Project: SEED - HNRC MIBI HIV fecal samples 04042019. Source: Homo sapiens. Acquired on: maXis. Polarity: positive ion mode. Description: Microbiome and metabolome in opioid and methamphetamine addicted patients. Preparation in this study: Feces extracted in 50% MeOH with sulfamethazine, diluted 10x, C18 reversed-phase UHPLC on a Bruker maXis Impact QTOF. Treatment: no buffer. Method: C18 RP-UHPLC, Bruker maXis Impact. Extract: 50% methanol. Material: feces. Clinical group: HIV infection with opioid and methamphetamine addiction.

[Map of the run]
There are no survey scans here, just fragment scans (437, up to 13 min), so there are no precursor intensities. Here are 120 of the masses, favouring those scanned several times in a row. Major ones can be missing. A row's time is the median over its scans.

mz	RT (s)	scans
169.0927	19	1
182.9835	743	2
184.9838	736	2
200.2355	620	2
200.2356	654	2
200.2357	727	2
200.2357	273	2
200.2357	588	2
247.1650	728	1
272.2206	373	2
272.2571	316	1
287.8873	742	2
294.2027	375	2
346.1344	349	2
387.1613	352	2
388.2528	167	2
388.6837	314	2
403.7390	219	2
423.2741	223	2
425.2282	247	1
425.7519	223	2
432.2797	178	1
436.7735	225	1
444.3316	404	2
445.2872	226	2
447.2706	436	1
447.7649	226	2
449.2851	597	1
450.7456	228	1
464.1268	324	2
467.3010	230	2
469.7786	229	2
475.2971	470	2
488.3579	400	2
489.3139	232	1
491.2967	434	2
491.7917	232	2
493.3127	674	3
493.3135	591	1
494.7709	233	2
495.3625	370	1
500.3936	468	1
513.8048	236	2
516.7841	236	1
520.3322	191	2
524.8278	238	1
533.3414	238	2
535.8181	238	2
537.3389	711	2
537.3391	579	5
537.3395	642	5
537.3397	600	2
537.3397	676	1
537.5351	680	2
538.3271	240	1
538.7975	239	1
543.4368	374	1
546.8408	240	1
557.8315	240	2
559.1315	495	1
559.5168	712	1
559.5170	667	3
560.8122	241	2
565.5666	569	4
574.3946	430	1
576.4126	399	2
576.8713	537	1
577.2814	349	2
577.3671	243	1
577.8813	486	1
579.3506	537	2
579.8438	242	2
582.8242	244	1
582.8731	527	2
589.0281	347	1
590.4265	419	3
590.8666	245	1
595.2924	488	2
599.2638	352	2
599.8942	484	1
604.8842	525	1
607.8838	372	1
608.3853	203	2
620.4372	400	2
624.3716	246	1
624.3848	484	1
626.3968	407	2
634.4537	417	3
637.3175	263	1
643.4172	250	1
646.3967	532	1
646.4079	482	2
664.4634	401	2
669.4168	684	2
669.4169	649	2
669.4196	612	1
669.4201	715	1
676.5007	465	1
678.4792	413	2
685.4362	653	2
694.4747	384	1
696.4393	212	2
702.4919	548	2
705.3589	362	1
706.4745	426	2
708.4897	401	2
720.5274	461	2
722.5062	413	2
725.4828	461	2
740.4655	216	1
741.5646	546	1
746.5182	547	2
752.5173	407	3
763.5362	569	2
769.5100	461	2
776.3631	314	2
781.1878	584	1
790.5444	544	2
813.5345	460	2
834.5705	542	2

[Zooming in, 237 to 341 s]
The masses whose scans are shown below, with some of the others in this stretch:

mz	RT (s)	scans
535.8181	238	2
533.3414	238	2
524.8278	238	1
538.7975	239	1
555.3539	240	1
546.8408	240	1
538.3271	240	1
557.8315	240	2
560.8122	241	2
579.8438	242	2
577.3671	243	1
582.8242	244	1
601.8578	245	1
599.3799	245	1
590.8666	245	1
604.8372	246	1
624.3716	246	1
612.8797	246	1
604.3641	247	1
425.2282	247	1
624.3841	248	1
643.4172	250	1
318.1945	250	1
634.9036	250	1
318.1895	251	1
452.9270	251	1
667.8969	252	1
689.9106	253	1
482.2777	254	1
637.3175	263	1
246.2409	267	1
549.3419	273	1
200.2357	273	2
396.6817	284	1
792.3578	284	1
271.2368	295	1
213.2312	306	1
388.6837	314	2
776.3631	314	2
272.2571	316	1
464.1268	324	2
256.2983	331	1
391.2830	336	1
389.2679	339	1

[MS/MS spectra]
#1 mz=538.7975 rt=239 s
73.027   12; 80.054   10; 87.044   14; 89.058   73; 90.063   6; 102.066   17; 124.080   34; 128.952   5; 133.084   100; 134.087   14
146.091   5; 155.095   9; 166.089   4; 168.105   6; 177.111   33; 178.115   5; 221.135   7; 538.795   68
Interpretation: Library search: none. No formula scored well. Fragments with one fitting formula: 89.058 C4H9O2+, 87.044 C4H7O2+, 73.027 C3H5O2+.

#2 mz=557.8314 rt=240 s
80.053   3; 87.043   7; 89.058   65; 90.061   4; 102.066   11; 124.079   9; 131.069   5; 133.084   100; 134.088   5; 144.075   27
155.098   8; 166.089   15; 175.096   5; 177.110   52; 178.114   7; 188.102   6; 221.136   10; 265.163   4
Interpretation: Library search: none. No formula scored well. Fragments with one fitting formula: 89.058 C4H9O2+, 87.043 C4H7O2+.

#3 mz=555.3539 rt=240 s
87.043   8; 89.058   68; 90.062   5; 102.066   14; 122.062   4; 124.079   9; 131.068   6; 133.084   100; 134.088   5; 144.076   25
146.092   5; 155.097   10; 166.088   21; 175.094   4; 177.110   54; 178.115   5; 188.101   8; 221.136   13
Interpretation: Best ion formula, uncertain: C26H47N6O7+. This spectrum alone may not be enough to confirm it. (p = 0.59).
Peak assignments:
- m/z 87.043 C4H7O2+
- m/z 102.066 C3H8N3O+
- m/z 144.076 C5H10N3O2+
- m/z 188.101 C7H14N3O3+

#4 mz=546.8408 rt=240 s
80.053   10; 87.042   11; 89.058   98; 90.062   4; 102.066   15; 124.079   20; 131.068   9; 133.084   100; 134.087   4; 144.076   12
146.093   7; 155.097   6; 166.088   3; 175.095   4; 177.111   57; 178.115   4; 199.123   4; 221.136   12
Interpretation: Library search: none. No formula scored well. Fragments with one fitting formula: 89.058 C4H9O2+, 87.042 C4H7O2+.

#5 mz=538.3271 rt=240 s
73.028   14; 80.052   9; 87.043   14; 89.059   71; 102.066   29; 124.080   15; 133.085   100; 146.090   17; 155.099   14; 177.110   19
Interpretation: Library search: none. No formula scored well. Fragments with one fitting formula: 89.059 C4H9O2+, 87.043 C4H7O2+, 73.028 C3H5O2+.

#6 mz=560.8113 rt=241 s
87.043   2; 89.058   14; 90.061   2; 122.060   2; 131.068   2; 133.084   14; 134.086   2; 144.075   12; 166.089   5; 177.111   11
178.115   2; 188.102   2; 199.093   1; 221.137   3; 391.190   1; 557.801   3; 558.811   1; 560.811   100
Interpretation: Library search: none. No formula scored well. Fragments with one fitting formula: 89.058 C4H9O2+, 87.043 C4H7O2+.

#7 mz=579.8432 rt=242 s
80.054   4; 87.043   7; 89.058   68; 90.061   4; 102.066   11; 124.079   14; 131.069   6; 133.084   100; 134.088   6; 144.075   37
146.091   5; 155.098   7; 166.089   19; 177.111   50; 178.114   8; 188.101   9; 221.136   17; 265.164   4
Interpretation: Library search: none. No formula scored well. Fragments with one fitting formula: 89.058 C4H9O2+, 87.043 C4H7O2+.

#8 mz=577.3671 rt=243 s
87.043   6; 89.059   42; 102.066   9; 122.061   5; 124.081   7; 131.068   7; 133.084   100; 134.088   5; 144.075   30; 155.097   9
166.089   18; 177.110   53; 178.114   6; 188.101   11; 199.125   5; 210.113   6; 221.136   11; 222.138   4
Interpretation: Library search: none. No formula scored well. Fragments with one fitting formula: 89.059 C4H9O2+, 87.043 C4H7O2+.

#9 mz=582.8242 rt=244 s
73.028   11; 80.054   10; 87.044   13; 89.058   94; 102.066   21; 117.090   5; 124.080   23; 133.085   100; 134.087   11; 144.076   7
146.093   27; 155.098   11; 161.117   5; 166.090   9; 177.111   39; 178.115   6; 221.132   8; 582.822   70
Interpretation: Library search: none. No formula scored well. Fragments with one fitting formula: 89.058 C4H9O2+, 87.044 C4H7O2+, 73.028 C3H5O2+.

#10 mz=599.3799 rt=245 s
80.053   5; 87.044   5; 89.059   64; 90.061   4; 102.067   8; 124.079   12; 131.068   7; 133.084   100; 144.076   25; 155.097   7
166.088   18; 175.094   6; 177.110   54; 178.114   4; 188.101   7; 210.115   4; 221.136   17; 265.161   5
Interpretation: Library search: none. No formula scored well. Fragments with one fitting formula: 89.059 C4H9O2+, 87.044 C4H7O2+.

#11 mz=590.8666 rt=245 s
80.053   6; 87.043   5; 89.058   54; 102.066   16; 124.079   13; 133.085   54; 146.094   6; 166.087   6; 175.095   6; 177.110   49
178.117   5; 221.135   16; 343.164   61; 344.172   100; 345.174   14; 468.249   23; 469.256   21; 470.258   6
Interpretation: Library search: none. No formula scored well. Fragments with one fitting formula: 89.058 C4H9O2+, 87.043 C4H7O2+.

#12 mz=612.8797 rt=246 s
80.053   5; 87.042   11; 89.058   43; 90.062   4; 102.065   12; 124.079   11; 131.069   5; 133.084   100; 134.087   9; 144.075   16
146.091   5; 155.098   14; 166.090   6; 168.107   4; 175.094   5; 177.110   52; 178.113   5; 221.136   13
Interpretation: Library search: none. No formula scored well. Fragments with one fitting formula: 89.058 C4H9O2+, 87.042 C4H7O2+.

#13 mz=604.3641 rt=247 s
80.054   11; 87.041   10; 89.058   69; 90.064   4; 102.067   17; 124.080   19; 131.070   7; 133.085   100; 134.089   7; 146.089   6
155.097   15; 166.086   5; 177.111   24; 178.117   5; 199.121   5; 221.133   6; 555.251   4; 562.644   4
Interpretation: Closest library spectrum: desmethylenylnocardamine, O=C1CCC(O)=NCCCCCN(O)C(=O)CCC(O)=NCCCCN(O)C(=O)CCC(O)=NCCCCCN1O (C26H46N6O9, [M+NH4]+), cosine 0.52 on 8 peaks; too weak to name it. No formula scored well. Fragments with one fitting formula: 89.058 C4H9O2+.

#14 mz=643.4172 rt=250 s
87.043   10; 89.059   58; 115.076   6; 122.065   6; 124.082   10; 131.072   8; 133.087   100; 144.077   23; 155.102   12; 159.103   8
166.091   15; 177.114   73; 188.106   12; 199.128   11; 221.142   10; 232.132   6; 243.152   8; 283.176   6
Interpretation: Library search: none. No formula scored well. Fragments with one fitting formula: 115.076 C6H11O2+, 89.059 C4H9O2+, 87.043 C4H7O2+.

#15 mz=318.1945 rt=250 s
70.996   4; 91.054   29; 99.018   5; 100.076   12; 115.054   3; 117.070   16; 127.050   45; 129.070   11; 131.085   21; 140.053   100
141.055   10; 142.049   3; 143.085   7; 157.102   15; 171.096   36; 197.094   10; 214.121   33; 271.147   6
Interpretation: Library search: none. No formula scored well. Fragments with one fitting formula: 143.085 C11H11+, 131.085 C10H11+, 117.070 C9H9+, 100.076 C5H10NO+, 91.054 C7H7+.

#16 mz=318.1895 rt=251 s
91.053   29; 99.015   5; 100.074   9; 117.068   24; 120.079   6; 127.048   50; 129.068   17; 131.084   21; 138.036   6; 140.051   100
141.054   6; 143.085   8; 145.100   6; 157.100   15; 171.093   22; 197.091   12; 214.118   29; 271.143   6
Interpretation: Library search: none. No formula scored well. Fragments with one fitting formula: 157.100 C12H13+, 145.100 C11H13+, 143.085 C11H11+, 131.084 C10H11+, 129.068 C10H9+.

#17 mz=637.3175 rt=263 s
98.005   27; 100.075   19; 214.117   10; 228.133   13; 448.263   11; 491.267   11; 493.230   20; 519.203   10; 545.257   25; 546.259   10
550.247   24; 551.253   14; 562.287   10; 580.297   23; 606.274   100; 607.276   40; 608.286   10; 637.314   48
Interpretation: Composition C33H45N6O5S+; not identified further. (p = 0.97). Likely class: Carboxylic acids and derivatives.
Peak assignments:
- m/z 98.005 C4H4NS+
- m/z 100.075 C5H10NO+
- m/z 214.117 C9H16N3O3+
- m/z 519.203 C28H31N4O4S+
- m/z 608.286 C32H42N5O5S+
- m/z 637.314 C33H45N6O5S+ (precursor)

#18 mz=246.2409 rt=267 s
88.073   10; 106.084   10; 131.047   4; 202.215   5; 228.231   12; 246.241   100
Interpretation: C14H32NO2+; most likely C14H31NO2 as [M+H]+. No structure assigned.

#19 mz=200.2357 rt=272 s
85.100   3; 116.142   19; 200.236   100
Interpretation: Composition C13H30N+; not identified further. (p = 1.00). Likely class: Organonitrogen compounds.
Peak assignments:
- m/z 85.100 C6H13+
- m/z 116.142 C7H18N+
- m/z 200.236 C13H30N+ (precursor)

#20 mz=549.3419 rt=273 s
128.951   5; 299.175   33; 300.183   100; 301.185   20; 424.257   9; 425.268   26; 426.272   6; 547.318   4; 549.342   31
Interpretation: C32H45N4O4+; most likely C32H44N4O4 as [M+H]+. No structure assigned. (p = 0.87). Likely class: Tetrapyrroles and derivatives. This scan alone may not settle the call.
Peak assignments:
- m/z 299.175 C23H23+
- m/z 549.342 C32H45N4O4+ (precursor)

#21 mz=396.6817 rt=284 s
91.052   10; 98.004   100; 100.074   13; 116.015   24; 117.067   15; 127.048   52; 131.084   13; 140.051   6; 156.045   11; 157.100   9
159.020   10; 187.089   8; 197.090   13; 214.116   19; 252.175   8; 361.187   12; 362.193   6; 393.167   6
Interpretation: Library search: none. No formula scored well. Fragments with one fitting formula: 157.100 C12H13+, 131.084 C10H11+.

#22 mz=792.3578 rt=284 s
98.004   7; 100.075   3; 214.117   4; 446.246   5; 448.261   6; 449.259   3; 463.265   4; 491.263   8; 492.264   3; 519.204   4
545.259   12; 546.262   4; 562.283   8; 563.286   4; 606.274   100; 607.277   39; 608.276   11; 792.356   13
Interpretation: Tentatively CN(Cc1csc(C(C)(C)O)n1)C(=O)NC(CCN1CCOCC1)C(=O)NC(CCC(Cc1ccccc1)NC(=O)OCc1cncs1)Cc1ccccc1 (C40H53N7O6S2, [M+H]+). (p = 0.60). Likely class: Carboxylic acids and derivatives.
Possible structures for C40H53N7O6S2 [M+H]+ (probability):
- CN(Cc1csc(C(C)(C)O)n1)C(=O)NC(CCN1CCOCC1)C(=O)NC(CCC(Cc1ccccc1)NC(=O)OCc1cncs1)Cc1ccccc1, p=0.60
- CC(CO)c1nc(CN(C)C(=O)NC(CCN2CCOCC2)C(=O)NC(CCC(Cc2ccccc2)NC(=O)OCc2cncs2)Cc2ccccc2)cs1 (in silico), p=0.04
- not listed, p=0.36
Peak assignments:
- m/z 98.004 C4H4NS+
- m/z 792.356 C40H54N7O6S2+ (precursor)

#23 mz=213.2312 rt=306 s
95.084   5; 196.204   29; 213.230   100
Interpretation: C13H29N2+; most likely C13H28N2 as [M+H]+. No structure assigned. This scan alone may not settle the call. (p = 0.80).
Peak assignments:
- m/z 95.084 C7H11+
- m/z 196.204 C13H26N+
- m/z 213.230 C13H29N2+ (precursor)

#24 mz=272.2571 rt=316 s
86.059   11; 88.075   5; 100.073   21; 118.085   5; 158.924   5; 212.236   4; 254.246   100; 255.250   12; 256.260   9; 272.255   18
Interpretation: C16H34NO2+; most likely C16H33NO2 as [M+H]+. No structure assigned. (p = 0.80).
Possible structures for C16H33NO2 [M+H]+ (probability):
- CCCCCCCCCCCCN1CCOC(O)C1 (in silico), p=0.11
- not listed, p=0.89
Peak assignments:
- m/z 86.059 C4H8NO+
- m/z 88.075 C4H10NO+
- m/z 118.085 C5H12NO2+
- m/z 212.236 C14H30N+
- m/z 254.246 C16H32NO+
- m/z 272.255 C16H34NO2+ (precursor)

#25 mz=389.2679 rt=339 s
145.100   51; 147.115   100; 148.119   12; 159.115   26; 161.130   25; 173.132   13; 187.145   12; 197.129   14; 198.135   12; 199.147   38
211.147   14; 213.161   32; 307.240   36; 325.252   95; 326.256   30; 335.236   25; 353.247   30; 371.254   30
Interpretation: Tentatively 3,12-Diketocholanic acid, CC(CCC(=O)O)C1CCC2C3CCC4CC(=O)CCC4(C)C3CC(=O)C12C (C24H36O4, [M+H]+). (p = 0.69). Likely class: Steroids and steroid derivatives.
Possible structures for C24H36O4 [M+H]+ (probability):
- 3,12-Diketocholanic acid, CC(CCC(=O)O)C1CCC2C3CCC4CC(=O)CCC4(C)C3CC(=O)C12C, p=0.69
- 7,12-Dioxo-5beta-cholan-24-oic acid, CC(CCC(=O)O)C1CCC2C3C(=O)CC4CCCCC4(C)C3CC(=O)C12C, p=0.03
- not listed, p=0.28
Peak assignments:
- m/z 145.100 C11H13+
- m/z 147.115 C11H15+
- m/z 159.115 C12H15+
- m/z 161.130 C12H17+
- m/z 173.132 C13H17+
- m/z 187.145 C14H19+
- m/z 197.129 C15H17+
- m/z 199.147 C15H19+
- m/z 211.147 C16H19+
- m/z 213.161 C16H21+
- m/z 307.240 C23H31+
- m/z 335.236 C24H31O+
- m/z 353.247 C24H33O2+
- m/z 371.254 C24H35O3+

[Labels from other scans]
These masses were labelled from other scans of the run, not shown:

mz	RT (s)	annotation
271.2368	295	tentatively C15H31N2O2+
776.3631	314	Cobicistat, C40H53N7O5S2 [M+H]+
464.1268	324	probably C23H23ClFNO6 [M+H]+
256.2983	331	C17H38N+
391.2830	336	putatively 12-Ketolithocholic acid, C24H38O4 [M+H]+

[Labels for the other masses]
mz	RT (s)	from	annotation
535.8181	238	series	likely an ethoxylated polymer, in a series with steps of C2H4O
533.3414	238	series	likely an ethoxylated polymer, in a series with steps of C2H4O
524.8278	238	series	likely an ethoxylated polymer, in a series with steps of C2H4O
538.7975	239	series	likely an ethoxylated polymer, in a series with steps of C2H4O
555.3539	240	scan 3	tentatively C26H47N6O7+
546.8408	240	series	likely an ethoxylated polymer, in a series with steps of C2H4O
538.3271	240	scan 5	unknown
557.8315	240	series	likely an ethoxylated polymer, in a series with steps of C2H4O
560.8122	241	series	likely an ethoxylated polymer, in a series with steps of C2H4O
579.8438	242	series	likely an ethoxylated polymer, in a series with steps of C2H4O
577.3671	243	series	likely an ethoxylated polymer, in a series with steps of C2H4O
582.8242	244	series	likely an ethoxylated polymer, in a series with steps of C2H4O
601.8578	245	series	likely an ethoxylated polymer, in a series with steps of C2H4O
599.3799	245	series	likely an ethoxylated polymer, in a series with steps of C2H4O
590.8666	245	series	likely an ethoxylated polymer, in a series with steps of C2H4O
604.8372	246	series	likely an ethoxylated polymer, in a series with steps of C2H4O
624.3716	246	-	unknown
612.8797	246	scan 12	unknown
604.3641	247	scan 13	unknown
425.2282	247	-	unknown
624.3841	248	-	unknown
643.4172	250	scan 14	unknown
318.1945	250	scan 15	unknown
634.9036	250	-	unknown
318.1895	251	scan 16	unknown
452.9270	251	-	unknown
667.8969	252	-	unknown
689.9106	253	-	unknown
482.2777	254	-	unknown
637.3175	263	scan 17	C33H45N6O5S+
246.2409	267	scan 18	probably C14H31NO2 [M+H]+
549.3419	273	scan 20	probably C32H44N4O4 [M+H]+
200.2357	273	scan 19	C13H30N+
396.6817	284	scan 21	unknown
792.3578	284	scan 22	tentatively CN(Cc1csc(C(C)(C)O)n1)C(=O)NC(CCN1CCOCC1)C(=O)NC(CCC(Cc1ccccc1)NC(=O)OCc1cncs1)Cc1ccccc1, C40H53N7O6S2 [M+H]+
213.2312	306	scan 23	probably C13H28N2 [M+H]+
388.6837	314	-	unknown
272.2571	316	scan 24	probably C16H33NO2 [M+H]+
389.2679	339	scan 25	tentatively 3,12-Diketocholanic acid, C24H36O4 [M+H]+